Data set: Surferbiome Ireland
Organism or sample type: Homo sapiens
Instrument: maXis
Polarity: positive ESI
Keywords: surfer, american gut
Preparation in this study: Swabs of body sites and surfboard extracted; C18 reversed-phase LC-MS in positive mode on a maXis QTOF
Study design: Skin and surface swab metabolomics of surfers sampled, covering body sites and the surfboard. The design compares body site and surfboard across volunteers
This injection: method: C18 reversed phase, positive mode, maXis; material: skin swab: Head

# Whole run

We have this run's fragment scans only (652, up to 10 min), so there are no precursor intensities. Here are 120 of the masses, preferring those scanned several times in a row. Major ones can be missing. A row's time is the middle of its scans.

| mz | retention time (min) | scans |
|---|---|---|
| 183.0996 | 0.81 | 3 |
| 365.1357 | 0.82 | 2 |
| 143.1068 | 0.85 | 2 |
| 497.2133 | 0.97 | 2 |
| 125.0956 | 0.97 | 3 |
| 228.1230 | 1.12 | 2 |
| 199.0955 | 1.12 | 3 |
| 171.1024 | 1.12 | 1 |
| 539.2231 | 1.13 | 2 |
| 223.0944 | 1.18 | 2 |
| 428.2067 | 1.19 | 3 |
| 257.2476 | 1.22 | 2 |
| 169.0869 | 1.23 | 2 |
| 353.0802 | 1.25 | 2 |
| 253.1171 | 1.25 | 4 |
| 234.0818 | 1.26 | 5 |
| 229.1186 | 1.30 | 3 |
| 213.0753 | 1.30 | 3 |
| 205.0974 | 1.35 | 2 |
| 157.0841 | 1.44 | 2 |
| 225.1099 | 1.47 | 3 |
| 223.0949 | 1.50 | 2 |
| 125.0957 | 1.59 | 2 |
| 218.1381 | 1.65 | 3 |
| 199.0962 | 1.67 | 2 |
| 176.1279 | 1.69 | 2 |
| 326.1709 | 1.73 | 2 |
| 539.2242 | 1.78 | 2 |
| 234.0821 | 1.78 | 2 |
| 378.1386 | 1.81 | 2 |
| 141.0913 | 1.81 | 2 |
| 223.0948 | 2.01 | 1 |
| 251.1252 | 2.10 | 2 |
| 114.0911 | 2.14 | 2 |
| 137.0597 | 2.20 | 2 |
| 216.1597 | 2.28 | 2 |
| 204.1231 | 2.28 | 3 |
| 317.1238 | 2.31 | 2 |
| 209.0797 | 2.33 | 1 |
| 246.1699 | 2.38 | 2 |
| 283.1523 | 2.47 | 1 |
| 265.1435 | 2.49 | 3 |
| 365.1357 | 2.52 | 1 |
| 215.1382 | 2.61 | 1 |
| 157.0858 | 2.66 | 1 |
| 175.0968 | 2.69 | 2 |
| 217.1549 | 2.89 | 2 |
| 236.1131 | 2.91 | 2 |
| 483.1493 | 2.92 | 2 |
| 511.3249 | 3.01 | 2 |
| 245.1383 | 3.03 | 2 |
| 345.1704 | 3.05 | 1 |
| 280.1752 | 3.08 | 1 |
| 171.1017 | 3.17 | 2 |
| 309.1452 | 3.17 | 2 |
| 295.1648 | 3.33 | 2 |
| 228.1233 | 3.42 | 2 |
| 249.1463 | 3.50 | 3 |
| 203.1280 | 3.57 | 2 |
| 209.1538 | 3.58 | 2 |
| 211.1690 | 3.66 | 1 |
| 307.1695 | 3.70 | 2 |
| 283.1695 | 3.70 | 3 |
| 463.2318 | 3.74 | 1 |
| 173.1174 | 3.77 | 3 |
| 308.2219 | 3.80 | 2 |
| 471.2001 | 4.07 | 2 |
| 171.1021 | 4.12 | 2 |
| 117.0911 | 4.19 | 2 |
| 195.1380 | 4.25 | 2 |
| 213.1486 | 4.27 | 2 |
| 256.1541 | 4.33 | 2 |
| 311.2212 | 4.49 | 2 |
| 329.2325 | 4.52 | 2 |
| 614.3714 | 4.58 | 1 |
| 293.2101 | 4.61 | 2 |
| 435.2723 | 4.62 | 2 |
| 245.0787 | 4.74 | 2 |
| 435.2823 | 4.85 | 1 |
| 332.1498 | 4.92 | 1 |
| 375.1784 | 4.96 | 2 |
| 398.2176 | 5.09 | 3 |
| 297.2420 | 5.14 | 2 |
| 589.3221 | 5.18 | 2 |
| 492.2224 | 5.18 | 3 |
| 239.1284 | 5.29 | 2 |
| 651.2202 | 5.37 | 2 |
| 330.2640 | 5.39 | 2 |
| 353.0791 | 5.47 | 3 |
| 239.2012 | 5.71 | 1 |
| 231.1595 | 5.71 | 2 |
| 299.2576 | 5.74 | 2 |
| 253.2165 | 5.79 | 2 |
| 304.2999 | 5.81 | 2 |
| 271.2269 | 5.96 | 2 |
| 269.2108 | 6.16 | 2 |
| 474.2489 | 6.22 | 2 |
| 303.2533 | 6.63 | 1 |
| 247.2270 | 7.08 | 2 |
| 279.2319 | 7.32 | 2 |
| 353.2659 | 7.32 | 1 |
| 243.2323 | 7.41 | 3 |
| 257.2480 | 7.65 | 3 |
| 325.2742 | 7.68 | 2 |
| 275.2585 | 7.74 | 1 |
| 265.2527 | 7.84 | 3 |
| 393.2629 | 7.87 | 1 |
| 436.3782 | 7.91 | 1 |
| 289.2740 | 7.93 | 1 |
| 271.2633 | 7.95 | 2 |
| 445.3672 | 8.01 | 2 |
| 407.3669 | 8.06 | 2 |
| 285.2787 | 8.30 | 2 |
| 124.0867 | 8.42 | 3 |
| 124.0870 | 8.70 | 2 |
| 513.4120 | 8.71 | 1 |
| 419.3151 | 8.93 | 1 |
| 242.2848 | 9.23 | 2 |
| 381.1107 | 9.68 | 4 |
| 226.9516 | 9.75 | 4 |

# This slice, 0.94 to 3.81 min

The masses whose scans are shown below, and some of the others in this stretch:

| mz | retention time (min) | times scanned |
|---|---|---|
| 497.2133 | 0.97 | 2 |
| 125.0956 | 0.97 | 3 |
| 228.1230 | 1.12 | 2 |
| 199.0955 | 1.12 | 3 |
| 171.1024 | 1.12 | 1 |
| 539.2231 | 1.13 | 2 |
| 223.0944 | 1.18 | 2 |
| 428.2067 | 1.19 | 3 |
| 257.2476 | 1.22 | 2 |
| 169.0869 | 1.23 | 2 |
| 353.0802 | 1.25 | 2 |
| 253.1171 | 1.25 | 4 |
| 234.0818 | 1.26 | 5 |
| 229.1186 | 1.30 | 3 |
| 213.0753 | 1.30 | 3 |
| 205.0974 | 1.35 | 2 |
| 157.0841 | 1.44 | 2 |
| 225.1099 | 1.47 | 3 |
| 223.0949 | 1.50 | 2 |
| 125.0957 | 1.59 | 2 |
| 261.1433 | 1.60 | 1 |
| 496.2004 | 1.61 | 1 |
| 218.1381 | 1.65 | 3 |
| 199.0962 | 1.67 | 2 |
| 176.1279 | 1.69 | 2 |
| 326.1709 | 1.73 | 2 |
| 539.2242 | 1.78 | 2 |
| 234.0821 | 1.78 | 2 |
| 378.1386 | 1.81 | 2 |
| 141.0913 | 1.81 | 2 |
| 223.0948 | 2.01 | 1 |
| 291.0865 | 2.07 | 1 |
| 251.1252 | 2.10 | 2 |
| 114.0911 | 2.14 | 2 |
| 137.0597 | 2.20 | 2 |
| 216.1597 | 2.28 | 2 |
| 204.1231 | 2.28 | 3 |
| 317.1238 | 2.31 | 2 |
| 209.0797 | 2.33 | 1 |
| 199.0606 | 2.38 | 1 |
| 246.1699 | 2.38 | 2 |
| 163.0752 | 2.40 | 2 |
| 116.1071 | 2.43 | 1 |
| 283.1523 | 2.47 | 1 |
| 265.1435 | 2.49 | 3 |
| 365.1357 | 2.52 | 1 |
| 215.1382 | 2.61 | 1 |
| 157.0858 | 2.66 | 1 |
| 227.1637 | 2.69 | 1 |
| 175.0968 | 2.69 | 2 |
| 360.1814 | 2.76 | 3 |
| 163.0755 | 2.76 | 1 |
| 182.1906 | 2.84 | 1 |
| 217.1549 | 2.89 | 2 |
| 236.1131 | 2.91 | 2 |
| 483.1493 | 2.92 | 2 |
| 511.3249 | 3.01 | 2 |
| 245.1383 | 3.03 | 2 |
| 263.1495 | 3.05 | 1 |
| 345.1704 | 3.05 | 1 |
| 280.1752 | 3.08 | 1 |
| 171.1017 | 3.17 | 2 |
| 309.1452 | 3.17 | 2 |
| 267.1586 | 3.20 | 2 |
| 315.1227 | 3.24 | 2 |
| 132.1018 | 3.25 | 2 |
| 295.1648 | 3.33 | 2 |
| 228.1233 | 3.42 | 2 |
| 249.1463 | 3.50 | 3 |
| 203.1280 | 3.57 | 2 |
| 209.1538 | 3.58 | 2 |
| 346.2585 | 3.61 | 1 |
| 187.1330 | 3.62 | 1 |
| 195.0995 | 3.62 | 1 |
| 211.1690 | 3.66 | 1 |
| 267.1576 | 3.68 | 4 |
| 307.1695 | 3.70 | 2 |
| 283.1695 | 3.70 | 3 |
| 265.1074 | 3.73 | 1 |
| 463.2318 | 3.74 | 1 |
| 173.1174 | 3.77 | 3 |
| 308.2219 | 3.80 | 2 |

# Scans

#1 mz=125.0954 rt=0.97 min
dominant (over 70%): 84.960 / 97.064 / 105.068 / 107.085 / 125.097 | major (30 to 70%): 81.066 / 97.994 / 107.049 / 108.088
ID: The ion is C8H13O+. A better scan would help confirm this.

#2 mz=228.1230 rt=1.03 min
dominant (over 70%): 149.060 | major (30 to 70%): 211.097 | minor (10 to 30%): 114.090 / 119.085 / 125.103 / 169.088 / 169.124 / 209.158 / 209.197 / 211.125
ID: Ion formula probably C11H18NO4+. Much of the strong signal is not assigned to this ion.

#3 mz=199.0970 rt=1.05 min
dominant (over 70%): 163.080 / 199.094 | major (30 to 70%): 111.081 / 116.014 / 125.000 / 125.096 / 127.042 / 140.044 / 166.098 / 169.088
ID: Neutral losses: C2H2O3 to 125.096.

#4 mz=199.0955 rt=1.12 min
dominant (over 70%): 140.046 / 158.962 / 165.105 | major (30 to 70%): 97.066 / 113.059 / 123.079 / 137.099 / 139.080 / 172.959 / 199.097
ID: Ion formula probably C10H15O4+. A better scan would help confirm this. Much of the strong signal is not assigned to this ion.

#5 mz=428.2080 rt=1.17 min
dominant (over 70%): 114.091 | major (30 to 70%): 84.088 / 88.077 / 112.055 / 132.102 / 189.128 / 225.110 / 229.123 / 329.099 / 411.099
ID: Ion formula probably C24H30NO6+. Much of the strong signal is not assigned to this ion.

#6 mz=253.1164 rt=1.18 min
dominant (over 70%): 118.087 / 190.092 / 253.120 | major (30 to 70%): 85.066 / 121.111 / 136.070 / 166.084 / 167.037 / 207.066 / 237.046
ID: Fragments with one fitting formula: 118.087 C5H12NO2+.

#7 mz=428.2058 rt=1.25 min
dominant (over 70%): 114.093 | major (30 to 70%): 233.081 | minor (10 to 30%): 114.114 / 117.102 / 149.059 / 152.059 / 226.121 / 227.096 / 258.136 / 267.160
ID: Fragments with one fitting formula: 117.102 C5H13N2O+.

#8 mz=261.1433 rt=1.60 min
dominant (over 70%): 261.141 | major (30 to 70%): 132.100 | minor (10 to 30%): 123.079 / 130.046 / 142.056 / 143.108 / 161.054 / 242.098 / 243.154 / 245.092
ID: Neutral losses: C5H7NO3 to 132.100.

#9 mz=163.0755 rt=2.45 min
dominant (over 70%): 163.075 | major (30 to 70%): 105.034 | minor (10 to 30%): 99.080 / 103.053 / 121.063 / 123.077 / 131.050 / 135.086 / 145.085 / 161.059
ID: C10H11O2+; most likely C10H10O2 as [M+H]+. No structure assigned.

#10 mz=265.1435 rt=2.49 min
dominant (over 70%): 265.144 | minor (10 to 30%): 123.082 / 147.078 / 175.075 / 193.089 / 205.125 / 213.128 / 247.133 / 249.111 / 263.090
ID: C15H21O4+; most likely C15H20O4 as [M+H]+. No structure assigned. Much of the strong signal is not assigned to this ion.

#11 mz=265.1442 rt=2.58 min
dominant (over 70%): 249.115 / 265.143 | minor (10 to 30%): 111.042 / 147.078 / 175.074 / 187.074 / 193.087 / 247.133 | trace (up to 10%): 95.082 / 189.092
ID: The ion is C15H21O4+. A better scan would help confirm this.

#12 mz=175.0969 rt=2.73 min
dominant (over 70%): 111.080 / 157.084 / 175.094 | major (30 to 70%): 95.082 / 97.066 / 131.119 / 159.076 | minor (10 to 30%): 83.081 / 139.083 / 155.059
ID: Neutral losses: CH2O2 + H2O to 111.080. Fragments with one fitting formula: 97.066 C6H9O+.

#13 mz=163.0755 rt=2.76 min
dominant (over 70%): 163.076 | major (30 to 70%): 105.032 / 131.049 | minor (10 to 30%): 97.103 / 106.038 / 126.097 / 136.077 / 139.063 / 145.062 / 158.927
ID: C10H11O2+; most likely C10H10O2 as [M+H]+. No structure assigned. Much of the strong signal is not assigned to this ion.

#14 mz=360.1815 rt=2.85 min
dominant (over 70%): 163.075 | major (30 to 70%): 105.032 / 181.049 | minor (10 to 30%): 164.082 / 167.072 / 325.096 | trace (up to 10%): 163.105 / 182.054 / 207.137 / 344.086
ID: Ion formula probably C20H26NO5+.
Peak formulas, by exact mass: 163.075 C10H11O2+; 167.072 C12H9N+•; 181.049 C9H9O4+; 207.137 C13H19O2+
Structure candidates for C20H22O5 [M+NH4]+, most likely first: 0.21 Di(propylene glycol) dibenzoate, CC(COCC(C)OC(=O)c1ccccc1)OC(=O)c1ccccc1; 0.04 2-(2-benzoyloxypropoxy)propyl benzoate, CC(COC(=O)c1ccccc1)OCC(C)OC(=O)c1ccccc1; 0.75 other

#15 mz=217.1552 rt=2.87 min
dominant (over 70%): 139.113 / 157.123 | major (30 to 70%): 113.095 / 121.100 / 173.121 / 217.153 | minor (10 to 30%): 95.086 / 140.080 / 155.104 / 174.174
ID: Ion formula probably C10H21N2O3+. Much of the strong signal is not assigned to this ion.

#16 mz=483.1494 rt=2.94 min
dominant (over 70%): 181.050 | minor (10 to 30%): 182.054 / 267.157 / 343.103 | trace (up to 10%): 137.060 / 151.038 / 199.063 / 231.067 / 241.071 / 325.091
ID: Tentatively 4-Hydroxy-2-methoxyphenol 1-O-(6-O-syringoyl)glucoside, COc1cc(O)ccc1OC1OC(COC(=O)c2cc(OC)c(O)c(OC)c2)C(O)C(O)C1O or a related isomer (C22H26O12, [M+H]+). Class: Tannins.
Peak formulas, by exact mass: 137.060 C8H9O2+; 181.050 C9H9O4+; 231.067 C13H11O4+; 241.071 C11H13O6+; 325.091 C15H17O8+; 343.103 C15H19O9+
Structure candidates for C22H26O12 [M+H]+, most likely first: 0.20 4-Hydroxy-2-methoxyphenol 1-O-(6-O-syringoyl)glucoside, COc1cc(O)ccc1OC1OC(COC(=O)c2cc(OC)c(O)c(OC)c2)C(O)C(O)C1O; 0.11 COc1cc(OC2OC(COC(=O)c3cc(OC)c(O)c(OC)c3)C(O)C(O)C2O)ccc1O; 0.69 other

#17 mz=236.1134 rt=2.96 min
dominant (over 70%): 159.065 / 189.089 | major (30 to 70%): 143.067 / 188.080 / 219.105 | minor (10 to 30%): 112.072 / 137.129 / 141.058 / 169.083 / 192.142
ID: Ion formula probably C9H18NO6+. A better scan would help confirm this. Much of the strong signal is not assigned to this ion.

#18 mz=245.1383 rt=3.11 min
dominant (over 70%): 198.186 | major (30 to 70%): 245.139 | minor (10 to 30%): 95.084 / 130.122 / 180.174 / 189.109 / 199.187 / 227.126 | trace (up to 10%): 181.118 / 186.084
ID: Ion formula probably C12H21O5+. A better scan would help confirm this. Much of the strong signal is not assigned to this ion.

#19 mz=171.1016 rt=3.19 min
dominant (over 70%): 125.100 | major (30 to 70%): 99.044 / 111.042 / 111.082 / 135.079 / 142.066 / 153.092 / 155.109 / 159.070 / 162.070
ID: The ion is C9H15O3+. Much of the strong signal is not assigned to this ion.

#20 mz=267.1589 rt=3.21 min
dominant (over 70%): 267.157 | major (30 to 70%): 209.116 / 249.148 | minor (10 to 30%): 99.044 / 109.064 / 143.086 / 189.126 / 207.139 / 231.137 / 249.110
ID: Neutral losses: H2O to 249.148, 2 H2O to 231.137. Fragments with one fitting formula: 99.044 C5H7O2+.

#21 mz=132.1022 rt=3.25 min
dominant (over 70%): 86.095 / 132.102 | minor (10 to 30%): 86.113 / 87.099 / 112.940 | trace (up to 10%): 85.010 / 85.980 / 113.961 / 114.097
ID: C6H14NO2+; most likely C6H13NO2 as [M+H]+. No structure assigned. Class: Carboxylic acids and derivatives. A better scan would help confirm this.
Peak formulas, by exact mass: 86.095 C5H12N+; 132.102 C6H14NO2+ (precursor)
Structure candidates for C6H13NO2 [M+H]+, most likely first: 0.19 Leucine, CC(C)CC(N)C(=O)O; 0.04 Isoleucine, CCC(C)C(N)C(=O)O; 0.77 other

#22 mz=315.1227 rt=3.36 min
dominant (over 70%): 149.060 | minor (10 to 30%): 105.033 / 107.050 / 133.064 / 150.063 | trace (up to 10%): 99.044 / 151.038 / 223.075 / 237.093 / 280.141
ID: C18H19O5+; most likely C18H18O5 as [M+H]+. No structure assigned. A better scan would help confirm this.
Peak formulas, by exact mass: 99.044 C5H7O2+; 105.033 C7H5O+; 107.050 C7H7O+; 133.064 C9H9O+; 149.060 C9H9O2+; 223.075 C15H11O2+
Structure candidates for C18H18O5 [M+H]+, most likely first: 0.17 Diethylene glycol dibenzoate, O=C(OCCOCCOC(=O)c1ccccc1)c1ccccc1; 0.83 other

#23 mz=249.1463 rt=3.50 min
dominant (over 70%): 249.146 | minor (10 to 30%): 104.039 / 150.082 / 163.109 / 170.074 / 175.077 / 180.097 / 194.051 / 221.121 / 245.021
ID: Ion formula probably C13H22NaO3+. A better scan would help confirm this.

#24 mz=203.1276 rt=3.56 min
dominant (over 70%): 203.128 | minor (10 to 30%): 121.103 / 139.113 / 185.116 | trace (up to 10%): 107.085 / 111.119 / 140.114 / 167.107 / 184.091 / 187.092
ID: The ion is C10H19O4+.

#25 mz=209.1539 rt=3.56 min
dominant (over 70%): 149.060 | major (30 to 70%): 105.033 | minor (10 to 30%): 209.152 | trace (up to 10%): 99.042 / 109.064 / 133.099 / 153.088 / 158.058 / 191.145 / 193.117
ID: Ion formula probably C13H21O2+. Much of the strong signal is not assigned to this ion.

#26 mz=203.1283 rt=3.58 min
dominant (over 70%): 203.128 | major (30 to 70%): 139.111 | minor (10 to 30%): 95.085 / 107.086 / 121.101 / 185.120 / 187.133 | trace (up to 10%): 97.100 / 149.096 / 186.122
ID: The ion is C10H19O4+.

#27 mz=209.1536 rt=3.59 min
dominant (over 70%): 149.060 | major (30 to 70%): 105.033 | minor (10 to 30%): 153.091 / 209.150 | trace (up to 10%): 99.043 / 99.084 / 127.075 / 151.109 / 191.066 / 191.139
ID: Ion formula probably C13H21O2+. Much of the strong signal is not assigned to this ion.

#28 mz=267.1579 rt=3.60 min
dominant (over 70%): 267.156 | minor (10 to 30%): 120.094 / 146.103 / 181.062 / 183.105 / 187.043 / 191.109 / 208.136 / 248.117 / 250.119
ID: Ion formula probably C13H24NaO4+. A better scan would help confirm this.

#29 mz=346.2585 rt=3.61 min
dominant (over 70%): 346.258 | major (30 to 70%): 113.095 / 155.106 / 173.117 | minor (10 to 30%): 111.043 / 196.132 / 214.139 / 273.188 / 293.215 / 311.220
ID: Ion formula probably C18H36NO5+. A better scan would help confirm this.

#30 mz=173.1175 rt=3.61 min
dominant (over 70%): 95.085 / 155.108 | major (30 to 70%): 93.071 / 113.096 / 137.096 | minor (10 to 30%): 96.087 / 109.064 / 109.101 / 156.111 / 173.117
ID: C9H17O3+; most likely C9H16O3 as [M+H]+. No structure assigned.
Peak formulas, by exact mass: 93.071 C7H9+; 95.085 C7H11+; 109.064 C7H9O+; 109.101 C8H13+; 113.096 C7H13O+; 137.096 C9H13O+; 173.117 C9H17O3+ (precursor)

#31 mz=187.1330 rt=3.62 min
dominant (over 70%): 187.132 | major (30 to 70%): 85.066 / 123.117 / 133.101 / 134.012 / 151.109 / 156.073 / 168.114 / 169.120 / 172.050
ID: C10H19O3+; most likely C10H18O3 as [M+H]+. No structure assigned.

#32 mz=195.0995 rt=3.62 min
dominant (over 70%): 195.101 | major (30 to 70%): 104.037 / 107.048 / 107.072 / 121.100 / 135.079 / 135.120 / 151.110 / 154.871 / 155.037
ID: Neutral losses: CO2 to 151.110, C2H4O2 to 135.079.

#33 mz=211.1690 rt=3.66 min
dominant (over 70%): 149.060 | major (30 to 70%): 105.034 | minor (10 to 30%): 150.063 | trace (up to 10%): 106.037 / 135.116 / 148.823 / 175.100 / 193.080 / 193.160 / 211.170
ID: The ion is C13H23O2+. A better scan would help confirm this. Much of the strong signal is not assigned to this ion.

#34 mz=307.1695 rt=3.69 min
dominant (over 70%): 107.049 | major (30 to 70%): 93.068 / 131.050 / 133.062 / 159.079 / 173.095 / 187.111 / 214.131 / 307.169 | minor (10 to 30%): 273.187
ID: Ion formula probably C21H23O2+. Much of the strong signal is not assigned to this ion.

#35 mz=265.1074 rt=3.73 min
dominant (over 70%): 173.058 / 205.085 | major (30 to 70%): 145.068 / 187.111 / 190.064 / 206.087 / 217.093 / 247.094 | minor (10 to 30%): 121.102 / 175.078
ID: The ion is C14H17O5+.

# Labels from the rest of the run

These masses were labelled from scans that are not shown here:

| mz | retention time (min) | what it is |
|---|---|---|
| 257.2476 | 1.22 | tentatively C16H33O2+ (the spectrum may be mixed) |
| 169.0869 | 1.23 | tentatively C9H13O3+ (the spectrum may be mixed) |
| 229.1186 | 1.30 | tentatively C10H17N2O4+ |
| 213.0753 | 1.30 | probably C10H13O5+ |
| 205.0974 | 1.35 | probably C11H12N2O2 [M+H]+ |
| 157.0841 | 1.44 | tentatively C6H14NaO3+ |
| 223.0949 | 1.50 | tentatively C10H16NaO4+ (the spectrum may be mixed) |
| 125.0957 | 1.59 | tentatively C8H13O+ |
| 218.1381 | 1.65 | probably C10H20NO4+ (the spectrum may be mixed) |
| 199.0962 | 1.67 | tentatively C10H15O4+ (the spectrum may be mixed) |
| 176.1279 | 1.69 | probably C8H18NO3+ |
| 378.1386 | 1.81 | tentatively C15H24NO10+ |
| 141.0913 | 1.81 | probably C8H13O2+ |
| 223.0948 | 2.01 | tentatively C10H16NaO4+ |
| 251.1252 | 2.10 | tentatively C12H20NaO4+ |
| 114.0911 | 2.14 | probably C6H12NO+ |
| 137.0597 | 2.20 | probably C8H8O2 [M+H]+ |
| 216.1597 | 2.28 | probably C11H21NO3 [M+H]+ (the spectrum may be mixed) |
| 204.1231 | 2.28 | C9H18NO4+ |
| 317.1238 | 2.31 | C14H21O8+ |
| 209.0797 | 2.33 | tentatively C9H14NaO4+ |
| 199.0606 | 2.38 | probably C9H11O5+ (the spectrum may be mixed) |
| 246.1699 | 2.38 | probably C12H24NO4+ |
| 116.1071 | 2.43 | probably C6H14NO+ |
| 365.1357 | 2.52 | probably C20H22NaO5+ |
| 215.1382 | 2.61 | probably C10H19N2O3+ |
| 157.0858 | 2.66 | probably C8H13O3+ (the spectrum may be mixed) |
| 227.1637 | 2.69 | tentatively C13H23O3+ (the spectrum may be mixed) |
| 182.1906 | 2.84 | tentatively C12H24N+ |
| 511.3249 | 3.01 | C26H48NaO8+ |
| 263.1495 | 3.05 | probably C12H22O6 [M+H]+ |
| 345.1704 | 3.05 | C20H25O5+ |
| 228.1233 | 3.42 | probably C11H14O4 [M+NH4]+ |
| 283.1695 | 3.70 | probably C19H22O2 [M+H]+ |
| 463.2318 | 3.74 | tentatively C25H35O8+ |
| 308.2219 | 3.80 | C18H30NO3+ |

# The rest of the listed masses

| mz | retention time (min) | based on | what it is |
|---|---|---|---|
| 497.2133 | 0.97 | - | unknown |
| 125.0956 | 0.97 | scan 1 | probably C8H13O+ |
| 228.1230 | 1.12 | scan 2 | tentatively C11H18NO4+ (the spectrum may be mixed) |
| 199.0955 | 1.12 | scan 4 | tentatively C10H15O4+ (the spectrum may be mixed) |
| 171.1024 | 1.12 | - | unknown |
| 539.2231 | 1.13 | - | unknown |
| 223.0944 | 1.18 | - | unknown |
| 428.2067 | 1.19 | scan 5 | tentatively C24H30NO6+ (the spectrum may be mixed) |
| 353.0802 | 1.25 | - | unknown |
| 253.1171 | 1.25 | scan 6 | unknown |
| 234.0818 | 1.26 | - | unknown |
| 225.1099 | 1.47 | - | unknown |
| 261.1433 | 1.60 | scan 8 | unknown |
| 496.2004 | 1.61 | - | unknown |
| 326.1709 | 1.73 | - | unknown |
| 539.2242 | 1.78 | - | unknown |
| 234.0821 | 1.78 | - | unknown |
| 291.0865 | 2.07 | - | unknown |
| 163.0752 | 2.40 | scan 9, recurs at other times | probably C10H10O2 [M+H]+ (perhaps background, or a peak's tail) |
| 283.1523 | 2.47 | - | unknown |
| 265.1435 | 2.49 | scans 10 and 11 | probably C15H20O4 [M+H]+ (the spectrum may be mixed) |
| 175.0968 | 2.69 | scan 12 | unknown |
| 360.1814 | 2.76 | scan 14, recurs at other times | tentatively C20H26NO5+ (perhaps background, or a peak's tail) |
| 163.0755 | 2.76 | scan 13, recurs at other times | probably C10H10O2 [M+H]+ (the spectrum may be mixed) (perhaps background, or a peak's tail) |
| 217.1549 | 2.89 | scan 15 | tentatively C10H21N2O3+ (the spectrum may be mixed) |
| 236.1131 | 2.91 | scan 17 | tentatively C9H18NO6+ (the spectrum may be mixed) |
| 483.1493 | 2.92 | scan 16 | tentatively 4-Hydroxy-2-methoxyphenol 1-O-(6-O-syringoyl)glucoside or an isomer, C22H26O12 [M+H]+ |
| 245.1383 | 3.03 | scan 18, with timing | probably [M+H-H2O]+ of the molecule that gives 263.1495 (C12H22O6) |
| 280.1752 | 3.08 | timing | probably [M+NH4]+ of the molecule that gives 263.1495 (C12H22O6) |
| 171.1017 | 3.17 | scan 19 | probably C9H15O3+ (the spectrum may be mixed) |
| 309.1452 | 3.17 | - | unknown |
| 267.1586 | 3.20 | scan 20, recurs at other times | unknown (perhaps background, or a peak's tail) |
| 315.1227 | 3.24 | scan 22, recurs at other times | probably C18H18O5 [M+H]+ (perhaps background, or a peak's tail) |
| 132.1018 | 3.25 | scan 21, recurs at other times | probably C6H13NO2 [M+H]+ (perhaps background, or a peak's tail) |
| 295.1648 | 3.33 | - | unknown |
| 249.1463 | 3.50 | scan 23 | tentatively C13H22NaO3+ |
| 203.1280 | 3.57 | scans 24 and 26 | probably C10H19O4+ |
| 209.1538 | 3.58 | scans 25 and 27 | tentatively C13H21O2+ (the spectrum may be mixed) |
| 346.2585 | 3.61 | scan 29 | tentatively C18H36NO5+ |
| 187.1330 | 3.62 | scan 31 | probably C10H18O3 [M+H]+ |
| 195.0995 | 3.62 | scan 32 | unknown |
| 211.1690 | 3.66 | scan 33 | probably C13H23O2+ (the spectrum may be mixed) |
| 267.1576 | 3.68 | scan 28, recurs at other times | tentatively C13H24NaO4+ (perhaps background, or a peak's tail) |
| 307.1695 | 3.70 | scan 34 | tentatively C21H23O2+ (the spectrum may be mixed) |
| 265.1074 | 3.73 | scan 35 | probably C14H17O5+ |
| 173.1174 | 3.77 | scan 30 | probably C9H16O3 [M+H]+ |

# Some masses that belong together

- At 3.05 min, 3 masses probably come from one molecule, C12H22O6: 263.1495 [M+H]+, 280.1752 [M+NH4]+ and 245.1383 [M+H-H2O]+.